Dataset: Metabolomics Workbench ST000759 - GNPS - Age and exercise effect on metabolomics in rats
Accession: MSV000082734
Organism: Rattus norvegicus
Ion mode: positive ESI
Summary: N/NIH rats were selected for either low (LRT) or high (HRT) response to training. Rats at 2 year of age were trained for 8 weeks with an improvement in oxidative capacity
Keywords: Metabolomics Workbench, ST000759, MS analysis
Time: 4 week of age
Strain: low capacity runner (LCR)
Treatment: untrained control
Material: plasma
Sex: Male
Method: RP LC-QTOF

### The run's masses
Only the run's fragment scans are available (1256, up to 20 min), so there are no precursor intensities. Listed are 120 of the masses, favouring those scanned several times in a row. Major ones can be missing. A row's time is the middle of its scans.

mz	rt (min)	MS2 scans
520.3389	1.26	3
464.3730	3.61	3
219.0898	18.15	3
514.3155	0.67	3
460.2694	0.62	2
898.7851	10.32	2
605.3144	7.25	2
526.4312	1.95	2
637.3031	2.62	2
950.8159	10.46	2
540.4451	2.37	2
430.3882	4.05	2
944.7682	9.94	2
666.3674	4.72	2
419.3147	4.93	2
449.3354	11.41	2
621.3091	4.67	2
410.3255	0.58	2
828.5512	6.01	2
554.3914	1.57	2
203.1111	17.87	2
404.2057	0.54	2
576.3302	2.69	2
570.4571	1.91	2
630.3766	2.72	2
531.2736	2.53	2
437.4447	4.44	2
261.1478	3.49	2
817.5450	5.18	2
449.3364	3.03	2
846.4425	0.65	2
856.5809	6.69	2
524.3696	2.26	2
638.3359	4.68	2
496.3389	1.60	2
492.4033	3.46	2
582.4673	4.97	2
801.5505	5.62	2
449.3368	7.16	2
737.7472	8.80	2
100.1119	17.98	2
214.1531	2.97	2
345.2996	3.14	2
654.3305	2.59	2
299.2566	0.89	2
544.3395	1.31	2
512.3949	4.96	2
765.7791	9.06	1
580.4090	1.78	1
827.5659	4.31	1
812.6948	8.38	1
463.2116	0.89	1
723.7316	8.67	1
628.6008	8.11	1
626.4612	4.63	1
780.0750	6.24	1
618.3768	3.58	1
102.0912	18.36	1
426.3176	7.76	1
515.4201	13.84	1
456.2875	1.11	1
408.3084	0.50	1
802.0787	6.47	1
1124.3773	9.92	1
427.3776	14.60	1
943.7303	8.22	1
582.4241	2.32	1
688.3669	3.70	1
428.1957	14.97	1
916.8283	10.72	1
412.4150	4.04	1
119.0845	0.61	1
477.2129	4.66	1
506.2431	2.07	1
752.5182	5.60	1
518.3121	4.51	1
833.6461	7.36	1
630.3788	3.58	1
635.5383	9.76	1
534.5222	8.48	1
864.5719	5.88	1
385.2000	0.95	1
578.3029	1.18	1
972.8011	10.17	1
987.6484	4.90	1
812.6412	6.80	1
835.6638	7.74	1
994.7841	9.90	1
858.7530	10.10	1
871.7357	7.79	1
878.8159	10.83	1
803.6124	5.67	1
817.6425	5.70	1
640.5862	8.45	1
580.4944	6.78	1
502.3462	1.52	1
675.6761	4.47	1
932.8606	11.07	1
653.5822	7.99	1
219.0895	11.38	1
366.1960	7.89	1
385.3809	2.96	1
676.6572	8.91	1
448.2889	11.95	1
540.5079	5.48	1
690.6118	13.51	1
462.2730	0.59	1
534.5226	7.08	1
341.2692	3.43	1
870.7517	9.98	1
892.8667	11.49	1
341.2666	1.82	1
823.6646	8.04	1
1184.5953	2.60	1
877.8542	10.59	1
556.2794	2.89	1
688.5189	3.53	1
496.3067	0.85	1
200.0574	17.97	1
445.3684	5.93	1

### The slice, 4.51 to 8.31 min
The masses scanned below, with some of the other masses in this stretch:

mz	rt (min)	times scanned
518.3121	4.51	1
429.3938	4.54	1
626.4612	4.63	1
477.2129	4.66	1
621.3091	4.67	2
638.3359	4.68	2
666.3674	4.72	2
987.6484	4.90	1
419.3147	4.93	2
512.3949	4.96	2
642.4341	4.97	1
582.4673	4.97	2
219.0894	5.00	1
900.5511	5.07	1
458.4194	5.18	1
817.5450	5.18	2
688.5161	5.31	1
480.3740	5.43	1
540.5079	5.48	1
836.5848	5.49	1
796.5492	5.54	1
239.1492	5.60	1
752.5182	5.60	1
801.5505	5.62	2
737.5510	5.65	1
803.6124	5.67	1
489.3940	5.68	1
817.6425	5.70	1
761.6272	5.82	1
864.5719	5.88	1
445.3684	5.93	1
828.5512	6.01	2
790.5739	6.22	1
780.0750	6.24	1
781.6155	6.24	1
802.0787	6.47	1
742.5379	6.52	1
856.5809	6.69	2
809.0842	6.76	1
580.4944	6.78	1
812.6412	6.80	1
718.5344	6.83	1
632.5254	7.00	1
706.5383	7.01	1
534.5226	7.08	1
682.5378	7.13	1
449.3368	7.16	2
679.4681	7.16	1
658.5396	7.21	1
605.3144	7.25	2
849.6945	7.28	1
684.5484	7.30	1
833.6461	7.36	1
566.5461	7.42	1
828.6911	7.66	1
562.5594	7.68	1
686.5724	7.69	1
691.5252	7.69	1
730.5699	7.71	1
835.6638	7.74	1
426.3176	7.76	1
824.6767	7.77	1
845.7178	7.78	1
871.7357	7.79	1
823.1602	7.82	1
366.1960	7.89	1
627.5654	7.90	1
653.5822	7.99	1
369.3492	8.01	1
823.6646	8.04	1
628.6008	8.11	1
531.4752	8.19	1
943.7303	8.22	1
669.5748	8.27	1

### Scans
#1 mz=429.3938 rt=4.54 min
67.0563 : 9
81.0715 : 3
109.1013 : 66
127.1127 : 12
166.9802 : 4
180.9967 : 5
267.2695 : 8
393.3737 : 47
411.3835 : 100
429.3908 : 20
Ion C26H53O4+, likely [M+H]+ of C26H52O4; structure open. Likely class: Fatty Acyls.
Assigned peaks: 429.3908 precursor; 411.3835 C26H51O3+; 393.3737 C26H49O2+; 267.2695 C18H35O+; 127.1127 C8H15O+; 109.1013 C8H13+

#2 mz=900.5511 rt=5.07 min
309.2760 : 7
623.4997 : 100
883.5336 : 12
Ion C47H83NO13P+, likely [M+NH4]+ of C47H79O13P; structure open. Likely class: Glycerophospholipids.
Assigned peaks: 883.5336 C47H80O13P+

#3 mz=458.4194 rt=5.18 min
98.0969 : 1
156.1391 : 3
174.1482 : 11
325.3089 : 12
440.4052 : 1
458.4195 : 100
The ion is C27H56NO4+. Likely class: Fatty Acyls.
Assigned peaks: 458.4195 precursor; 325.3089 C21H41O2+; 174.1482 C9H20NO2+; 156.1391 C9H18NO+; 98.0969 C6H12N+

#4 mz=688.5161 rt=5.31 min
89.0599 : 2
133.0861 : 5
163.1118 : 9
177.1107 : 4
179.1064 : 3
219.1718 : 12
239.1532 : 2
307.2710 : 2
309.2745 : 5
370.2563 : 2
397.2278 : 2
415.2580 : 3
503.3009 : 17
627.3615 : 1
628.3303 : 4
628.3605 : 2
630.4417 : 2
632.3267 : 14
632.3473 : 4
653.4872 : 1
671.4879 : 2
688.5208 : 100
Mass differences fit NH3 to 671.4879. By mass alone: 89.0599 C4H9O2+. No formula scored well. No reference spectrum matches.

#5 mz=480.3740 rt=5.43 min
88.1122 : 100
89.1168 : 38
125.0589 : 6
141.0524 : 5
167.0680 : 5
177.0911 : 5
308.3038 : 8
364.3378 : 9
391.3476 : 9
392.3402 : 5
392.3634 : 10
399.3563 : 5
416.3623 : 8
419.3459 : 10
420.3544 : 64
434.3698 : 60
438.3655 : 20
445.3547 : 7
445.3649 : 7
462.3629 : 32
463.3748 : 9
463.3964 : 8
Mass differences fit H2O to 462.3629, C2H2O to 438.3655, CH2O2 to 434.3698, C2H4O2 to 420.3544. By mass alone: 88.1122 C5H14N+. No formula scored well. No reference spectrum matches.

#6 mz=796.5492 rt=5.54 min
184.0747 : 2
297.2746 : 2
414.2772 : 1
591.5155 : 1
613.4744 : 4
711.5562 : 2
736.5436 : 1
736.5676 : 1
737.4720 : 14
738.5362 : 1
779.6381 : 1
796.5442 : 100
Likely the lipid PC 34:2;O (C42H80NO9P, [M+Na]+).
Assigned peaks: 796.5442 precursor; 738.5362 C40H78NNaO7P+; 737.4720 C39H71NaO9P+

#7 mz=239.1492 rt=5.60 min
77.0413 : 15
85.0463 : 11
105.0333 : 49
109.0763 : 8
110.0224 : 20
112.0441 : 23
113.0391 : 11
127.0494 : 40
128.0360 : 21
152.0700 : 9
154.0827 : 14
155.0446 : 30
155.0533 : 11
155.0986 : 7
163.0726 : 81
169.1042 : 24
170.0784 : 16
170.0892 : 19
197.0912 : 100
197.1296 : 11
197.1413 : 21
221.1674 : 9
By mass alone: 109.0763 C6H9N2+. No formula scored well. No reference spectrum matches.

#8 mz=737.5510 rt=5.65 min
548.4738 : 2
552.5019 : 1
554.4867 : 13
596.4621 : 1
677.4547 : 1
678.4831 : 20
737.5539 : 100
Ion C40H79N2NaO6P+, likely [M+Na]+ of C40H79N2O6P; structure open.
Assigned peaks: 737.5539 precursor; 678.4831 C37H70NNaO6P+

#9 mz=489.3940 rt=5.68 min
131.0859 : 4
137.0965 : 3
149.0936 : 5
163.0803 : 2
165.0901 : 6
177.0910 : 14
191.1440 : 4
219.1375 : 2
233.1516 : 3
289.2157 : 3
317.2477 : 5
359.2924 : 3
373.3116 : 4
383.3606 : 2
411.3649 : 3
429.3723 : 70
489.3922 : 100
The ion is C31H53O4+.
Assigned peaks: 489.3922 precursor; 429.3723 C29H49O2+; 411.3649 C29H47O+; 373.3116 C25H41O2+; 359.2924 C24H39O2+; 317.2477 C21H33O2+; 191.1440 C13H19O+; 177.0910 C11H13O2+; 165.0901 C10H13O2+; 137.0965 C9H13O+; 131.0859 C10H11+

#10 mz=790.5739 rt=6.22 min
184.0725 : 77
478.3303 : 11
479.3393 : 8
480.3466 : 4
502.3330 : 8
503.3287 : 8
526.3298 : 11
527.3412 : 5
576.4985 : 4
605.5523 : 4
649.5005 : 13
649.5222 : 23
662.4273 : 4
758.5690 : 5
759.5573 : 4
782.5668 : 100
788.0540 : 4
ether phosphatidylcholine; PC O-38:7; C46H80NO7P; [M+H]+. Sum composition; the individual chains are not resolved.
Assigned peaks: 649.5222 C43H69O4+; 605.5523 C39H73O4+; 576.4985 C36H66NO4+; 526.3298 C28H49NO6P+; 503.3287 C30H48O4P+; 502.3330 C26H49NO6P+; 478.3303 C24H49NO6P+; 184.0725 C5H15NO4P+

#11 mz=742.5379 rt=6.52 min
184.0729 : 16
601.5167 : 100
The ion is C41H77NO8P+. Likely class: Glycerophospholipids.
Assigned peaks: 601.5167 C39H69O4+; 184.0729 C5H15NO4P+

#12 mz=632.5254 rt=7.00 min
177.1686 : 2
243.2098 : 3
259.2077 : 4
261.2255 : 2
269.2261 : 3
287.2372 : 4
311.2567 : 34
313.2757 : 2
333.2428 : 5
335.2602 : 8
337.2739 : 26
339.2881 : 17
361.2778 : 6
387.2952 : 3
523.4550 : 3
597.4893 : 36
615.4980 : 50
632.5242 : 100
Lipid: DG 36:5 (C39H66O5, [M+NH4]+).
Assigned peaks: 632.5242 precursor; 615.4980 C39H67O5+; 597.4893 C39H65O4+; 523.4550 C36H59O2+; 339.2881 C21H39O3+; 337.2739 C21H37O3+; 335.2602 C21H35O3+; 333.2428 C21H33O3+; 313.2757 C19H37O3+; 311.2567 C19H35O3+; 287.2372 C20H31O+; 269.2261 C20H29+; 259.2077 C18H27O+; 243.2098 C18H27+

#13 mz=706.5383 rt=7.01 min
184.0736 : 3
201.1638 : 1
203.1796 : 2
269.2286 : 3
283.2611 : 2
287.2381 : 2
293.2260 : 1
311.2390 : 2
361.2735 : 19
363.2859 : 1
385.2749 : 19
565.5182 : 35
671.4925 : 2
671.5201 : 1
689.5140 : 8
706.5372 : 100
The ion is C38H77NO8P+.
Assigned peaks: 706.5372 precursor; 689.5140 C38H74O8P+; 565.5182 C36H69O4+; 385.2749 C25H37O3+; 361.2735 C23H37O3+; 311.2390 C22H31O+; 287.2381 C20H31O+; 203.1796 C15H23+; 184.0736 C5H15NO4P+

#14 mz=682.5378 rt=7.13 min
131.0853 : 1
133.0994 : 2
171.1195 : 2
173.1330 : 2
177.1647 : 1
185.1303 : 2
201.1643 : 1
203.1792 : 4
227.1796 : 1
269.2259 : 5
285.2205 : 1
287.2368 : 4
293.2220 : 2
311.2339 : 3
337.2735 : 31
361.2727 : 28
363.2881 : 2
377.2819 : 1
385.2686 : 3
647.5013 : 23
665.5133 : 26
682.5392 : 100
Best ion formula, uncertain: C43H72NO5+.
Assigned peaks: 682.5392 precursor; 665.5133 C43H69O5+; 647.5013 C43H67O4+; 377.2819 C27H37O+; 363.2881 C23H39O3+; 361.2727 C23H37O3+; 337.2735 C21H37O3+; 287.2368 C20H31O+; 285.2205 C20H29O+; 269.2259 C20H29+; 227.1796 C17H23+; 203.1792 C15H23+; 201.1643 C15H21+; 173.1330 C13H17+

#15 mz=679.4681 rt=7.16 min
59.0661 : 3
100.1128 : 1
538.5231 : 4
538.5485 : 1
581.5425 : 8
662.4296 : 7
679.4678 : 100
The ion is C41H68KO5+. This ion alone may not settle the call.

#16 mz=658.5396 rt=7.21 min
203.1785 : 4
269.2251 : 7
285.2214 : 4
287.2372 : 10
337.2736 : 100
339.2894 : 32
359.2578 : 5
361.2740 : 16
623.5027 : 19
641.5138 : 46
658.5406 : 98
Fragments are those of a diacylglycerol. Mass fits DG 18:2_20:4, C41H68O5, as [M+NH4]+.
Assigned peaks: 658.5406 precursor; 641.5138 C41H69O5+; 623.5027 C41H67O4+; 361.2740 C23H37O3+; 359.2578 C23H35O3+; 339.2894 C21H39O3+; 337.2736 C21H37O3+; 287.2372 C20H31O+; 269.2251 C20H29+; 203.1785 C15H23+

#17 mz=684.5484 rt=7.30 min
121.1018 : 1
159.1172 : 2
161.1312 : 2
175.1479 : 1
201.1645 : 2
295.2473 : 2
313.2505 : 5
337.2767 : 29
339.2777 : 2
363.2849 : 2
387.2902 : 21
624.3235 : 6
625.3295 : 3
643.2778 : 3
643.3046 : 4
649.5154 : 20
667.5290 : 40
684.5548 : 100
The ion is C43H74NO5+. Likely class: Glycerolipids.
Assigned peaks: 684.5548 precursor; 667.5290 C43H71O5+; 649.5154 C43H69O4+; 387.2902 C25H39O3+; 337.2767 C24H35N+•; 201.1645 C15H21+; 159.1172 C12H15+

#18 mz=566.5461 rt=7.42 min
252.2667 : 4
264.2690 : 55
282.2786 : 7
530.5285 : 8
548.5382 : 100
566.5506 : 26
C36H71NO3, seen as [M+H]+: Cer 18:1;O2/18:0. Double-bond positions are not determined.
Assigned peaks: 566.5506 precursor; 548.5382 C36H70NO2+; 530.5285 C36H68NO+; 282.2786 C18H36NO+; 264.2690 C18H34N+

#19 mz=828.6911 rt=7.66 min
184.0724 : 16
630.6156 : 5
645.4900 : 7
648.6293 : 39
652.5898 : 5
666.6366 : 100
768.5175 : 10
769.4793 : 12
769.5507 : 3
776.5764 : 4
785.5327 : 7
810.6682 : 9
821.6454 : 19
Lipid HexCer 42:0;O4 (C48H95NO10, [M+H-H2O]+); chains and positions are not fixed.
Assigned peaks: 666.6366 C42H84NO4+; 652.5898 C40H78NO5+; 648.6293 C42H82NO3+; 645.4900 C36H69O9+; 630.6156 C42H80NO2+

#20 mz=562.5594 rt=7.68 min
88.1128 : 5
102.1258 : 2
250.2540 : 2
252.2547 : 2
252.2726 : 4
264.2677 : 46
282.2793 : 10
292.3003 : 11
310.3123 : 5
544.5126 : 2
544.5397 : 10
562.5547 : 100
Likely the lipid Cer 37:1;O2 (C37H73NO3, [M+H-H2O]+).
Assigned peaks: 562.5547 precursor; 310.3123 C20H40NO+; 292.3003 C20H38N+; 282.2793 C18H36NO+; 264.2677 C18H34N+; 250.2540 C17H32N+; 88.1128 C5H14N+

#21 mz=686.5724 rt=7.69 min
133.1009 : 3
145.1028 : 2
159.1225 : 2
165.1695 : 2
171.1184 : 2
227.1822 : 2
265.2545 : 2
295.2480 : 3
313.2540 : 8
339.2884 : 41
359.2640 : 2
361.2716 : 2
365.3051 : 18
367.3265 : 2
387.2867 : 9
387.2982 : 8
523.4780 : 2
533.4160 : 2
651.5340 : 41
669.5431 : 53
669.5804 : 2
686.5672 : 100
[M+NH4]+ of DG 40:6, C43H72O5 (rule-based lipid annotation). Only the total of carbons and double bonds is known.
Assigned peaks: 686.5672 precursor; 669.5431 C43H73O5+; 651.5340 C43H71O4+; 365.3051 C23H41O3+; 361.2716 C23H37O3+; 339.2884 C21H39O3+; 313.2540 C22H33O+; 265.2545 C18H33O+; 133.1009 C10H13+

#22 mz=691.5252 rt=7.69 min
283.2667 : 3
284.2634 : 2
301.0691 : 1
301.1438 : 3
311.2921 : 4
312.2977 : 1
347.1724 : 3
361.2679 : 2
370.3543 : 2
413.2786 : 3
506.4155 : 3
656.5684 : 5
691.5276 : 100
Appears at about the same time as scan 21, and together they fit one molecule, C43H72O5, as [M+NH4]+ there and [M+Na]+ here. That would make the ion C43H72NaO5+.

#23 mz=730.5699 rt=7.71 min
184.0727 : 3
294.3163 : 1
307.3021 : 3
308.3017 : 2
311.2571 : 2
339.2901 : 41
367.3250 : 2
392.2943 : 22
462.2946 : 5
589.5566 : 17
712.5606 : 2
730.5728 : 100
The ion is C41H81NO7P+. Likely class: Glycerophospholipids.
Assigned peaks: 730.5728 precursor; 589.5566 C39H73O3+; 339.2901 C21H39O3+; 311.2571 C19H35O3+; 184.0727 C5H15NO4P+

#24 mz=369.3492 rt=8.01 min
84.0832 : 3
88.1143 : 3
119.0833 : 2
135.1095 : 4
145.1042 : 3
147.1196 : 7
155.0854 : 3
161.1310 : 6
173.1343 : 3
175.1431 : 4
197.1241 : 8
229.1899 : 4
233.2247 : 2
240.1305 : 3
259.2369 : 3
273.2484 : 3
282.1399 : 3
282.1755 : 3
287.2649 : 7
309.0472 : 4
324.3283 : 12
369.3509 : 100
Best ion formula, uncertain: C27H45+. This scan alone may not settle the call.

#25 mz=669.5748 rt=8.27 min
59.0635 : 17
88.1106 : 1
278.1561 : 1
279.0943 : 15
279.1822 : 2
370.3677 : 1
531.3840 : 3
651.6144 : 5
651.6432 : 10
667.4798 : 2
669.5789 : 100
Best ion formula, uncertain: C39H77N2O6+. This ion alone may not settle the call.

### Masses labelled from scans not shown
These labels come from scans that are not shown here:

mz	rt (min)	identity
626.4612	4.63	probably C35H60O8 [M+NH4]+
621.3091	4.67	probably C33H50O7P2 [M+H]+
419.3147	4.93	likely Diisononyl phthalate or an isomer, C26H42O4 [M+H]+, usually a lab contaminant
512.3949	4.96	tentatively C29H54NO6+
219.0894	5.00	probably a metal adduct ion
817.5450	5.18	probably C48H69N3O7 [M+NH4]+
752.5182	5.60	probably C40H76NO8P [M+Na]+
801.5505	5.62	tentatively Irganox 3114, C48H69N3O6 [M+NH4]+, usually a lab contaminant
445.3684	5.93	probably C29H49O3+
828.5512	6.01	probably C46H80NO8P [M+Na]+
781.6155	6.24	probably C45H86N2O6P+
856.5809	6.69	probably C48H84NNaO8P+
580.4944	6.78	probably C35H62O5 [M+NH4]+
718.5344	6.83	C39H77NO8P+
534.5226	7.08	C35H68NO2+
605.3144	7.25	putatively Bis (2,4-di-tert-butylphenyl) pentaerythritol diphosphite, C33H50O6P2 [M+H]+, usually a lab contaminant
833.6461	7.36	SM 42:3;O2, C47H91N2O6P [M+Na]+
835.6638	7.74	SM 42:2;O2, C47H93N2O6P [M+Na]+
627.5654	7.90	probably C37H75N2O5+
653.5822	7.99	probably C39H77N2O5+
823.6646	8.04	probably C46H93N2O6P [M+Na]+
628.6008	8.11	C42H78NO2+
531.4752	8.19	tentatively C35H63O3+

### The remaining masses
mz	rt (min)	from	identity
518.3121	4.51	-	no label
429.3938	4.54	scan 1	probably C26H52O4 [M+H]+
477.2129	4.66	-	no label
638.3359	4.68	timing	probably [M+NH4]+ of the molecule that gives 621.3091 (C33H50O7P2)
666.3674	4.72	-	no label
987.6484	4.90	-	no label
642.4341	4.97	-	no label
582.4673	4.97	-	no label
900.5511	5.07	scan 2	probably C47H79O13P [M+NH4]+
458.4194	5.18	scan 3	C27H56NO4+
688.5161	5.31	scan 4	no label
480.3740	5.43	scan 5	no label
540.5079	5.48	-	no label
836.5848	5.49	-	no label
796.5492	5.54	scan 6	likely PC 34:2;O, C42H80NO9P [M+Na]+
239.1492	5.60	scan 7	no label
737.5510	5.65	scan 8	probably C40H79N2O6P [M+Na]+
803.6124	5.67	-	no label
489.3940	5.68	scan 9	C31H53O4+
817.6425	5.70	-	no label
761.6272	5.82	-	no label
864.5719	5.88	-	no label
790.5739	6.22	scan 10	PC O-38:7, C46H80NO7P [M+H]+
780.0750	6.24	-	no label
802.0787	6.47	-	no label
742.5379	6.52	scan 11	C41H77NO8P+
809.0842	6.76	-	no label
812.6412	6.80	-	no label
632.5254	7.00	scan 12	DG 36:5, C39H66O5 [M+NH4]+
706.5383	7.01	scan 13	C38H77NO8P+
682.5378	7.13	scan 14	tentatively C43H72NO5+
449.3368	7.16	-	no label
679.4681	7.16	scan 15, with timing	probably [M+K]+ of the molecule that gives 658.5396 (DG 18:2_20:4)
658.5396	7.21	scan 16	DG 18:2_20:4, C41H68O5 [M+NH4]+
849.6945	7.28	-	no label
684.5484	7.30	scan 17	C43H74NO5+
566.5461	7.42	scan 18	putatively Cer 18:1;O2/18:0, C36H71NO3 [M+H]+
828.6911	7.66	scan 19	HexCer 42:0;O4, C48H95NO10 [M+H-H2O]+
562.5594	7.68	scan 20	likely Cer 37:1;O2, C37H73NO3 [M+H-H2O]+
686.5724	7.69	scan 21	DG 40:6, C43H72O5 [M+NH4]+
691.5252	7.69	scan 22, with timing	probably [M+Na]+ of the molecule that gives 686.5724 (DG 40:6)
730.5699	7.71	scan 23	C41H81NO7P+
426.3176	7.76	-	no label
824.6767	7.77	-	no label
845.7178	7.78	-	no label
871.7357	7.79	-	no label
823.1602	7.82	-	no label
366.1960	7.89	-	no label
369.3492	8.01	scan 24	tentatively C27H45+
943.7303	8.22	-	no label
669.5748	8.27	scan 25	tentatively C39H77N2O6+

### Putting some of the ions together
- At 4.67 min, 2 masses probably come from one molecule, C33H50O7P2: 621.3091 [M+H]+ and 638.3359 [M+NH4]+.
- At 7.21 min, 2 masses probably come from one molecule, DG 18:2_20:4 (C41H68O5): 658.5396 [M+NH4]+ and 679.4681 [M+K]+.
- At 7.69 min, 2 masses probably come from one molecule, DG 40:6 (C43H72O5): 686.5724 [M+NH4]+ and 691.5252 [M+Na]+.